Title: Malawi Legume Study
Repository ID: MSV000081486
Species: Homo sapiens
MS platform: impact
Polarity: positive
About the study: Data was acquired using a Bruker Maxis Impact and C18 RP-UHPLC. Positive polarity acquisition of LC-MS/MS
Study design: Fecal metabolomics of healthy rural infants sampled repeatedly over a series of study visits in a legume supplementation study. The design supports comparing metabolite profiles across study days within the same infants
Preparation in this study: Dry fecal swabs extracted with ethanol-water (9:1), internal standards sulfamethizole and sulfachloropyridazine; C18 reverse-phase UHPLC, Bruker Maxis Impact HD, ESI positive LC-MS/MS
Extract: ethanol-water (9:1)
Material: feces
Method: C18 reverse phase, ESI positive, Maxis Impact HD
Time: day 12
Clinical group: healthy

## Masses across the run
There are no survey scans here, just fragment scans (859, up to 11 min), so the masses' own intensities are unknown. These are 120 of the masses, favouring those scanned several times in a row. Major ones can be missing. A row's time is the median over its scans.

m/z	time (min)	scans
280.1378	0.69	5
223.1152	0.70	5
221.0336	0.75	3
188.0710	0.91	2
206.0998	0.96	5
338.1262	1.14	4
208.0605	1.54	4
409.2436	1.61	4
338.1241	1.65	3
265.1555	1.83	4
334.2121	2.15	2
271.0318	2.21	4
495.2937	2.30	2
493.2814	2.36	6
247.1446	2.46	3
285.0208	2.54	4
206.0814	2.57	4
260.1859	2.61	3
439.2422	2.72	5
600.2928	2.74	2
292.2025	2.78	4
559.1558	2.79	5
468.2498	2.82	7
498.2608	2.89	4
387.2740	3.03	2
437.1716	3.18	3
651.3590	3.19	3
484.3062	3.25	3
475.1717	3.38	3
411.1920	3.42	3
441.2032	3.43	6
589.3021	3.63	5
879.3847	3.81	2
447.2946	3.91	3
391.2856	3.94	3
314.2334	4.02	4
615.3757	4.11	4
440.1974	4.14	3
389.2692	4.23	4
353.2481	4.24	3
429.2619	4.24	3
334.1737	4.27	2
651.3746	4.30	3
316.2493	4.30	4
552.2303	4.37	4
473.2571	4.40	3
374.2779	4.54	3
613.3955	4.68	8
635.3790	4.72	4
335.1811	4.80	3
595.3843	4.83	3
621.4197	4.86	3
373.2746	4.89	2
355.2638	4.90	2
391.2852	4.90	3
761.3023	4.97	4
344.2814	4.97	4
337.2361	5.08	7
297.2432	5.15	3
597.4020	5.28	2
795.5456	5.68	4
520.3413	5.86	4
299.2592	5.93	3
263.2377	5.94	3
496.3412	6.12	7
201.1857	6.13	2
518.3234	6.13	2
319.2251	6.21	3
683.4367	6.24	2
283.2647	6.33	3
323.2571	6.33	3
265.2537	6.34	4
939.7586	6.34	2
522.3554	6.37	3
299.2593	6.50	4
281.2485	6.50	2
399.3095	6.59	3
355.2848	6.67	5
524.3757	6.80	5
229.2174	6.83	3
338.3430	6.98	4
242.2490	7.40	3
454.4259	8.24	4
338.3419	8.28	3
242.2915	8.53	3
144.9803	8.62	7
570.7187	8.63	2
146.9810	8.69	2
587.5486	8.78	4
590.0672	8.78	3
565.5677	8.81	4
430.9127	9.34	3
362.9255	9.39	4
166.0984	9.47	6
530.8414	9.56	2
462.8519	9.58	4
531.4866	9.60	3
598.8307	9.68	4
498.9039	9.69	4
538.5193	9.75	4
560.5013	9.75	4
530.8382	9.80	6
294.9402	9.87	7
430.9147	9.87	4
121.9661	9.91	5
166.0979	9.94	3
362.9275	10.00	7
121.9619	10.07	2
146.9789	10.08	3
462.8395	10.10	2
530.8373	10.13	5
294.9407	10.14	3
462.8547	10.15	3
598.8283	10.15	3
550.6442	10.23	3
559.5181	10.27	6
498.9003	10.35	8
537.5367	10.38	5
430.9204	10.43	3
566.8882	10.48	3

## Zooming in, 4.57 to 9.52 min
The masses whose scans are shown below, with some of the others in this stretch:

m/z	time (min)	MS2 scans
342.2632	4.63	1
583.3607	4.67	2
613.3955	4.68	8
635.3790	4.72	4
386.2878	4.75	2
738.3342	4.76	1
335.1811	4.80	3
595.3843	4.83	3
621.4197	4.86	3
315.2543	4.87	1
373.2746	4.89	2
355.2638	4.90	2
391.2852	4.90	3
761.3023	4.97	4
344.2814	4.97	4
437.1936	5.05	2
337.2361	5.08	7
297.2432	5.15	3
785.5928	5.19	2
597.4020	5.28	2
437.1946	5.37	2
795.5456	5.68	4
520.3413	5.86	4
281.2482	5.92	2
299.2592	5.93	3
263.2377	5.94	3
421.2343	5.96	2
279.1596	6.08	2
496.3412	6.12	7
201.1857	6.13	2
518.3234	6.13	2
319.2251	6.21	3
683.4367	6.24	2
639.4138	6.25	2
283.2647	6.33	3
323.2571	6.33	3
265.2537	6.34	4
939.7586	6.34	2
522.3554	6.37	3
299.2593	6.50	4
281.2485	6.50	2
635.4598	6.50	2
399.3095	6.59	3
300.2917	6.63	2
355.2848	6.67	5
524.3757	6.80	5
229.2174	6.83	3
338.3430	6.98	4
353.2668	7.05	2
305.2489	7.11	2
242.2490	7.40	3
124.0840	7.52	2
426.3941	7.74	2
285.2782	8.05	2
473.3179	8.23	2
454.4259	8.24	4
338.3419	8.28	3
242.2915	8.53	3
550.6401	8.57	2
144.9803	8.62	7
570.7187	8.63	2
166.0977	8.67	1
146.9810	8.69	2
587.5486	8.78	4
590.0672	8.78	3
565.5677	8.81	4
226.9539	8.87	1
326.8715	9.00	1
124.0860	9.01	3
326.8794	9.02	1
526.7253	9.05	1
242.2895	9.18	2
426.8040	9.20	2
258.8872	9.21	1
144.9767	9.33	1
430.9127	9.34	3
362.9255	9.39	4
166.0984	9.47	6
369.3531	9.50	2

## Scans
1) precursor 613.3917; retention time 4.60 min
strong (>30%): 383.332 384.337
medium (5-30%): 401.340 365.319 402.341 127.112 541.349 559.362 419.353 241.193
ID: Tentatively cholestane-3,7,12,25-tetrol-3-glucuronide, CC(CCCC(C)(C)O)C1CCC2C3C(O)CC4CC(OC5OC(C(=O)O)C(O)C(O)C5O)CCC4(C)C3CC(O)C12C or a related isomer (C33H56O10, [M+H]+). Class: Steroids and steroid derivatives.
Possible structures for C33H56O10 [M+H]+ (probability):
  cholestane-3,7,12,25-tetrol-3-glucuronide, CC(CCCC(C)(C)O)C1CCC2C3C(O)CC4CC(OC5OC(C(=O)O)C(O)C(O)C5O)CCC4(C)C3CC(O)C12C, p=19%
  not listed, p=81%
Peak assignments:
  m/z 559.362 C33H51O7+ (3 H2O lost)
  m/z 541.349 C33H49O6+
  m/z 419.353 C27H47O3+
  m/z 401.340 C27H45O2+
  m/z 383.332 C27H43O+
  m/z 127.112 C8H15O+

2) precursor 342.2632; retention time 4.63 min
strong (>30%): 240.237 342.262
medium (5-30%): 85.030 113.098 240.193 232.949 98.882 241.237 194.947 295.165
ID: Ion formula C19H36NO4+; adduct and structure open. A better scan would help confirm this. Some main peaks are unassigned, so the spectrum may be mixed.

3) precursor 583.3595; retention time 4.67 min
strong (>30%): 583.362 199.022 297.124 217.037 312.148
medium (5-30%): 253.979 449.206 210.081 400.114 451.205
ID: Tentative composition C33H52NaO7+. This ion alone may not settle the call.

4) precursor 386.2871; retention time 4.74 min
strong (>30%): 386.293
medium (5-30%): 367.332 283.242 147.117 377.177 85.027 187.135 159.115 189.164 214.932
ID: Tentative composition C21H40NO5+. A better scan would help confirm this.

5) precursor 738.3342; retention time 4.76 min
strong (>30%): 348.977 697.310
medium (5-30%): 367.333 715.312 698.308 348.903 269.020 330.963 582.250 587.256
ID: No confident formula. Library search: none.

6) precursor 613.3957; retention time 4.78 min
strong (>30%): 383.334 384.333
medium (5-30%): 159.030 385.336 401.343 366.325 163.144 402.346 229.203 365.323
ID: Ion formula C33H57O10+; adduct and structure open.
Possible structures for C33H56O10 [M+H]+ (probability):
  cholestane-3,7,12,25-tetrol-3-glucuronide, CC(CCCC(C)(C)O)C1CCC2C3C(O)CC4CC(OC5OC(C(=O)O)C(O)C(O)C5O)CCC4(C)C3CC(O)C12C, p=15%
  not listed, p=85%
Peak assignments:
  m/z 401.343 C27H45O2+
  m/z 383.334 C27H43O+
  m/z 159.030 C6H7O5+

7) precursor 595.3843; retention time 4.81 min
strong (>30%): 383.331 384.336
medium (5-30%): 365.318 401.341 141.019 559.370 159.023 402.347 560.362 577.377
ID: Ion formula C33H55O9+; adduct and structure open.
Peak assignments:
  m/z 577.377 C33H53O8+ (H2O lost)
  m/z 401.341 C27H45O2+
  m/z 383.331 C27H43O+
  m/z 141.019 C6H5O4+

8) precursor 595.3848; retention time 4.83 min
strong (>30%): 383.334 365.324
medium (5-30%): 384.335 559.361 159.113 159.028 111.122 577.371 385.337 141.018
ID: Ion formula C33H55O9+; adduct and structure open. Class: Steroids and steroid derivatives.
Possible structures for C33H56O10 [M+H-H2O]+ (probability):
  cholestane-3,7,12,25-tetrol-3-glucuronide, CC(CCCC(C)(C)O)C1CCC2C3C(O)CC4CC(OC5OC(C(=O)O)C(O)C(O)C5O)CCC4(C)C3CC(O)C12C, p=15%
  not listed, p=85%
Peak assignments:
  m/z 577.371 C33H53O8+ (H2O lost)
  m/z 559.361 C33H51O7+ (2 H2O lost)
  m/z 383.334 C27H43O+
  m/z 159.028 C6H7O5+
  m/z 141.018 C6H5O4+

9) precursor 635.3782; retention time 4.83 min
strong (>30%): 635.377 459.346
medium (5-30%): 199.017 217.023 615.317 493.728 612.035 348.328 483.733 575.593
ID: This mass peaks at the same time as that of scan 1, and the two masses fit one molecule, C33H56O10, as [M+H]+ there and [M+Na]+ here. The ion is then C33H56NaO10+.
Possible structures for C33H56O10 [M+Na]+ (probability):
  cholestane-3,7,12,25-tetrol-3-glucuronide, CC(CCCC(C)(C)O)C1CCC2C3C(O)CC4CC(OC5OC(C(=O)O)C(O)C(O)C5O)CCC4(C)C3CC(O)C12C, p=15%
  CC(C)CC(CC(C)C1CCC2C3C(O)CC4CC(O)CCC4(C)C3CC(O)C12C)OC1OC(C(=O)O)C(O)C(O)C1O, p=3%
  not listed, p=82%
Peak assignments:
  m/z 635.377 C33H56NaO10+ precursor
  m/z 459.346 C27H48NaO4+

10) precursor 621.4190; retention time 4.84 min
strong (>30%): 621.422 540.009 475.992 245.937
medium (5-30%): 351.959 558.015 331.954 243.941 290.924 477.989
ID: Ion formula C30H62NaO11+; adduct and structure open. This ion alone may not settle the call. Some main peaks are unassigned, so the spectrum may be mixed.

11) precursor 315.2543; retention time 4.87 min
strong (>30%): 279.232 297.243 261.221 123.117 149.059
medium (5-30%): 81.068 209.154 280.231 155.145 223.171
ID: Ion C18H35O4+, likely [M+H]+ of C18H34O4; structure open.
Peak assignments:
  m/z 297.243 C18H33O3+ (H2O lost)
  m/z 279.232 C18H31O2+ (2 H2O lost)
  m/z 261.221 C18H29O+ (3 H2O lost)
  m/z 123.117 C9H15+

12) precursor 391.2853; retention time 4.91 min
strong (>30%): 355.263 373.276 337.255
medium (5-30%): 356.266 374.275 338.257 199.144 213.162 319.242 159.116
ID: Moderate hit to 3a,7k-chenodeoxy-cholic-acid, CC(CCC(=O)O)C1CCC2C3C(=O)CC4CC(O)CCC4(C)C3CCC12C; C24H38O4 as [M+H]+. The formula is firmer than the structure.
Peak assignments:
  m/z 373.276 C24H37O3+ (H2O lost)
  m/z 355.263 C24H35O2+ (2 H2O lost)
  m/z 337.255 C24H33O+ (3 H2O lost)
  m/z 319.242 C24H31+
  m/z 159.116 C12H15+

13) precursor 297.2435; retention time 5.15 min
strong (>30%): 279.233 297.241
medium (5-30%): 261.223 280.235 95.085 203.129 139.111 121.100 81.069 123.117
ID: Ion C18H33O3+, likely [M+H]+ of C18H32O3; structure open.
Peak assignments:
  m/z 297.241 C18H33O3+ precursor
  m/z 279.233 C18H31O2+ (H2O lost)
  m/z 261.223 C18H29O+ (2 H2O lost)
  m/z 139.111 C9H15O+
  m/z 123.117 C9H15+
  m/z 121.100 C9H13+
  m/z 95.085 C7H11+
  m/z 81.069 C6H9+

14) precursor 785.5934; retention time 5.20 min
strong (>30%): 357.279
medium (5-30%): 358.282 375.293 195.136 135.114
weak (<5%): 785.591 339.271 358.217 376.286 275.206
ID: Ion formula C48H81O8+; adduct and structure open.
Peak assignments:
  m/z 785.591 C48H81O8+ precursor
  m/z 375.293 C24H39O3+
  m/z 357.279 C24H37O2+

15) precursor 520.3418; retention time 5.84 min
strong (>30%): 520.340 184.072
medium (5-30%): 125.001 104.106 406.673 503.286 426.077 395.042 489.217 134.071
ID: lysophosphatidylcholine; LPC 18:2; C26H50NO7P; [M+H]+.
Peak assignments:
  m/z 520.340 C26H51NO7P+ precursor
  m/z 184.072 C5H15NO4P+
  m/z 125.001 C2H6O4P+
  m/z 104.106 C5H14NO+

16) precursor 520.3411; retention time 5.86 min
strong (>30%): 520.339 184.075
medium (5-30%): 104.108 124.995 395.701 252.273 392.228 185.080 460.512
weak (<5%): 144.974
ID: Lipid: LPC 18:2 (C26H50NO7P, [M+H]+).
Peak assignments:
  m/z 520.339 C26H51NO7P+ precursor
  m/z 184.075 C12H10NO+
  m/z 104.108 C5H14NO+

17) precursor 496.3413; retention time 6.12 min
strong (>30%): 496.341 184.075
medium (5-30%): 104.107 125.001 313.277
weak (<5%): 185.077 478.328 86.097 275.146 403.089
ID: [M+H]+ of LPC 16:0, C24H50NO7P (rule-based lipid annotation).
Peak assignments:
  m/z 496.341 C24H51NO7P+ precursor
  m/z 478.328 C24H49NO6P+ (H2O lost)
  m/z 104.107 C5H14NO+

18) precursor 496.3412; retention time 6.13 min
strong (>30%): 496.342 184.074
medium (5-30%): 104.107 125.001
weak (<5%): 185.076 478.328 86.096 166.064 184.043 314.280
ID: lysophosphatidylcholine; LPC 16:0; C24H50NO7P; [M+H]+.
Peak assignments:
  m/z 496.342 C24H51NO7P+ precursor
  m/z 478.328 C24H49NO6P+ (H2O lost)
  m/z 184.074 C5H15NO4P+
  m/z 104.107 C5H14NO+

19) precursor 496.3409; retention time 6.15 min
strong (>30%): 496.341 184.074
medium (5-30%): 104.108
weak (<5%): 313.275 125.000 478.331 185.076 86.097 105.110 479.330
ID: [M+H]+ of LPC 16:0, C24H50NO7P (rule-based lipid annotation).
Peak assignments:
  m/z 496.341 C24H51NO7P+ precursor
  m/z 478.331 C24H49NO6P+ (H2O lost)
  m/z 313.275 C19H37O3+
  m/z 184.074 C5H15NO4P+
  m/z 125.000 C2H6O4P+
  m/z 104.108 C5H14NO+
  m/z 86.097 C5H12N+

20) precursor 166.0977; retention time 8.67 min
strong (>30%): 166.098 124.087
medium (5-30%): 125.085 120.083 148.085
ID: Ion C8H12N3O+, likely [M+H]+ of C8H11N3O; structure open.
Possible structures for C8H11N3O [M+H]+ (probability):
  CC(=O)Nc1cc(C)cc(N)n1 (in silico), p=9%
  CC(=O)Nc1ccc(C)c(N)n1 (in silico), p=5%
  CC(=O)Nc1nc(N)ccc1C (in silico), p=4%
  not listed, p=82%
Peak assignments:
  m/z 166.098 C8H12N3O+ precursor
  m/z 124.087 C6H10N3+ (C2H2O lost)

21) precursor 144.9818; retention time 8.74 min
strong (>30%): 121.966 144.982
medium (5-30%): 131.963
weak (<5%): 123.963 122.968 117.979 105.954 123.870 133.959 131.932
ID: Likely inorganic or metal-containing ion.

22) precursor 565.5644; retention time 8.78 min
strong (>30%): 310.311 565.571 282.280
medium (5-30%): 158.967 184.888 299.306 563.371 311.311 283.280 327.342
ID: [M+H]+ of C36H72N2O2; probably N-[2-(hexadecanoylamino)ethyl]octadecanamide, CCCCCCCCCCCCCCCCCC(=O)NCCNC(=O)CCCCCCCCCCCCCCC or a near isomer. Class: Fatty Acyls. A better scan would help confirm this.
Peak assignments:
  m/z 565.571 C36H73N2O2+ precursor
  m/z 310.311 C20H40NO+
  m/z 299.306 C18H39N2O+
  m/z 282.280 C18H36NO+

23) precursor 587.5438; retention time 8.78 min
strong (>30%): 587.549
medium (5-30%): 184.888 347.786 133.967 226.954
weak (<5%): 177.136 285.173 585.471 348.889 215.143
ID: Comes out with scan 22, and together they fit one molecule, C36H72N2O2, as [M+H]+ there and [M+Na]+ here. So this ion is probably C36H72N2NaO2+.

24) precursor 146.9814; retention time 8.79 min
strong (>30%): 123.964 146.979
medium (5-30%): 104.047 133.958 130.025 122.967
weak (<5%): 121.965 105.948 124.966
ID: Likely inorganic or metal-containing ion.

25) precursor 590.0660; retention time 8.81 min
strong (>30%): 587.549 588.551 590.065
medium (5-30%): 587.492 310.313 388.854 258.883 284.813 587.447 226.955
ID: Likely inorganic or metal-containing ion.

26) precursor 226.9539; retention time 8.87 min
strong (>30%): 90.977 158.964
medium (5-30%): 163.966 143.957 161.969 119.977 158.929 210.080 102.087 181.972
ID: Likely salt cluster ion.

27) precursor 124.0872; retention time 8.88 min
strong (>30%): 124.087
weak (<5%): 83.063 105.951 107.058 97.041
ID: Ion formula C6H10N3+; adduct and structure open.

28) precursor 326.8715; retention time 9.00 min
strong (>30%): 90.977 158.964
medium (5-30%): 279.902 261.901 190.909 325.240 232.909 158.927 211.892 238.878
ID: Likely inorganic or metal-containing ion. A better scan would help confirm this.

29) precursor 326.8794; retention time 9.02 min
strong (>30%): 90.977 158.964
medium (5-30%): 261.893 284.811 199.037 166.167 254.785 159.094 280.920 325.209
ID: Likely inorganic or metal-containing ion. A better scan would help confirm this.

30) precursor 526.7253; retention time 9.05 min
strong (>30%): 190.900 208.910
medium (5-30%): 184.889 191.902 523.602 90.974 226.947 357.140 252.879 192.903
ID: Likely inorganic or metal-containing ion. A better scan would help confirm this.

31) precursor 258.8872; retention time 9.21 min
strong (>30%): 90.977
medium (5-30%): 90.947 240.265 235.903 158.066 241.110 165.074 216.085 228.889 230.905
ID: Reads as salt cluster ion (CH5O4Cl2Na3K+). A better scan would help confirm this.

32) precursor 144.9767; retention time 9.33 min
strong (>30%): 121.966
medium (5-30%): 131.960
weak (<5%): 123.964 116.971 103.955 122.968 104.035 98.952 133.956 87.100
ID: Likely inorganic or metal-containing ion.

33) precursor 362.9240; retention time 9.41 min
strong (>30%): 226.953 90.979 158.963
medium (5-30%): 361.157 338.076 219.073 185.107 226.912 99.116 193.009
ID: Likely salt cluster ion.

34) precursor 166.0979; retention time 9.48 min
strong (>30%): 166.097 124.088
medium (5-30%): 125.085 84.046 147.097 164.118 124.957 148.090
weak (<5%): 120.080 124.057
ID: Ion C8H12N3O+, likely [M+H]+ of C8H11N3O; structure open.
Possible structures for C8H11N3O [M+H]+ (probability):
  CC(=O)Nc1ccc(C)c(N)n1 (in silico), p=5%
  CC(=O)Nc1cc(C)cc(N)n1 (in silico), p=4%
  CC(=O)Nc1nc(N)ccc1C (in silico), p=3%
  not listed, p=88%
Peak assignments:
  m/z 166.097 C8H12N3O+ precursor
  m/z 124.088 C6H10N3+ (C2H2O lost)

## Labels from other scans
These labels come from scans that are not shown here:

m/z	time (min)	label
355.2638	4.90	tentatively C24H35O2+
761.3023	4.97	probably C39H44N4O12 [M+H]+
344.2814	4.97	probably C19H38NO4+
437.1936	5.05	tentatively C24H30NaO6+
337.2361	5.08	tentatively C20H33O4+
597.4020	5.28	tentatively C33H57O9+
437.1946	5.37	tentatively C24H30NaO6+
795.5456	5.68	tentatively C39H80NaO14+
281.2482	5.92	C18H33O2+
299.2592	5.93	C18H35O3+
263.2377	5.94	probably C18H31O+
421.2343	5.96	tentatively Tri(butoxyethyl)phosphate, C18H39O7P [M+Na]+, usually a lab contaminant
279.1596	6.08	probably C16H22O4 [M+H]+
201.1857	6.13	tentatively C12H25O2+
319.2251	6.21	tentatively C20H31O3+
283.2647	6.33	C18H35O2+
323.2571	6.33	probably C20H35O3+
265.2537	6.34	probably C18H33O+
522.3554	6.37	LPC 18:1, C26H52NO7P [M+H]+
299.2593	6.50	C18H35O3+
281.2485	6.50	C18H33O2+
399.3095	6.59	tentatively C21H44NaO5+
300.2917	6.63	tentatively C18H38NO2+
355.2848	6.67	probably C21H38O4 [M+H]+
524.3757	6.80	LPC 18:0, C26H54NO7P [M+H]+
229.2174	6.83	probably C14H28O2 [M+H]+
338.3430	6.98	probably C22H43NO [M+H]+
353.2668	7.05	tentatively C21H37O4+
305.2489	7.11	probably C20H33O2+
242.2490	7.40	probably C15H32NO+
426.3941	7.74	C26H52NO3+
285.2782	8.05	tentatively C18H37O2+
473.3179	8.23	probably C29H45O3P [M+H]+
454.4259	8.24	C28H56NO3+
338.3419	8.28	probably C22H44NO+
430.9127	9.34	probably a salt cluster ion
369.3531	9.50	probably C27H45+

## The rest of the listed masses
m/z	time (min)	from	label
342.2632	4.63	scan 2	probably C19H36NO4+ (the spectrum may be mixed)
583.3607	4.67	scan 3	tentatively C33H52NaO7+
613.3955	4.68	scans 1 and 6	tentatively cholestane-3,7,12,25-tetrol-3-glucuronide or an isomer, C33H56O10 [M+H]+
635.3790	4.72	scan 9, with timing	probably [M+Na]+ of the molecule that gives 613.3955 (tentatively cholestane-3,7,12,25-tetrol-3-glucuronide or an isomer)
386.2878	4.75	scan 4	tentatively C21H40NO5+
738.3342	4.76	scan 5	no label
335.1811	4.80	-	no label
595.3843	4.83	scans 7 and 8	C33H55O9+
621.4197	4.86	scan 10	probably C30H62NaO11+ (the spectrum may be mixed)
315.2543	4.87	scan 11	probably C18H34O4 [M+H]+
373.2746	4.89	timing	probably [M+H-H2O]+ of the molecule that gives 391.2852 (tentatively 3a,7k-chenodeoxy-cholic-acid or an isomer)
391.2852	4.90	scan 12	tentatively 3a,7k-chenodeoxy-cholic-acid or an isomer, C24H38O4 [M+H]+
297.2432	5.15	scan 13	probably C18H32O3 [M+H]+
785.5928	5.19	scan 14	C48H81O8+
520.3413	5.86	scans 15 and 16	LPC 18:2, C26H50NO7P [M+H]+
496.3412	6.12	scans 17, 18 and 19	LPC 16:0, C24H50NO7P [M+H]+
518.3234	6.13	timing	probably [M+Na]+ of the molecule that gives 496.3412 (LPC 16:0)
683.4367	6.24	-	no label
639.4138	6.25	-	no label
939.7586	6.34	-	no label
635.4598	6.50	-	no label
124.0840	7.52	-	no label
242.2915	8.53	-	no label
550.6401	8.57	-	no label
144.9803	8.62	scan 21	probably an inorganic or metal-containing ion
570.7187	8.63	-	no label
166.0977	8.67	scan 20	probably C8H11N3O [M+H]+
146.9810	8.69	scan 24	probably an inorganic or metal-containing ion
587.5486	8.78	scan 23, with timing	probably [M+Na]+ of the molecule that gives 565.5677 (likely N-[2-(hexadecanoylamino)ethyl]octadecanamide or an isomer), usually a lab contaminant
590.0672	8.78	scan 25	probably an inorganic or metal-containing ion
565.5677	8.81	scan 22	likely N-[2-(hexadecanoylamino)ethyl]octadecanamide or an isomer, C36H72N2O2 [M+H]+, usually a lab contaminant
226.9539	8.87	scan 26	probably a salt cluster ion
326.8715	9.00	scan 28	probably an inorganic or metal-containing ion
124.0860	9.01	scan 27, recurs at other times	probably C6H10N3+ (perhaps background, or a peak's tail)
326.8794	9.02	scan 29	probably an inorganic or metal-containing ion
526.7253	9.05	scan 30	probably an inorganic or metal-containing ion
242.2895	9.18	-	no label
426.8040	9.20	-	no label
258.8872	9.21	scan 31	probably a salt cluster ion
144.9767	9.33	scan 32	probably an inorganic or metal-containing ion
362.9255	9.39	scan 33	probably a salt cluster ion
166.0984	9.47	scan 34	probably C8H11N3O [M+H]+

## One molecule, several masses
- At 4.68 min, 2 masses probably come from one molecule, tentatively cholestane-3,7,12,25-tetrol-3-glucuronide or an isomer (C33H56O10): 613.3955 [M+H]+ and 635.3790 [M+Na]+.
- At 4.90 min, 2 masses probably come from one molecule, tentatively 3a,7k-chenodeoxy-cholic-acid or an isomer (C24H38O4): 391.2852 [M+H]+ and 373.2746 [M+H-H2O]+.
- At 6.12 min, 2 masses probably come from one molecule, LPC 16:0 (C24H50NO7P): 496.3412 [M+H]+ and 518.3234 [M+Na]+.
- At 8.81 min, 2 masses probably come from one molecule, likely N-[2-(hexadecanoylamino)ethyl]octadecanamide or an isomer (C36H72N2O2), usually a lab contaminant: 565.5677 [M+H]+ and 587.5486 [M+Na]+.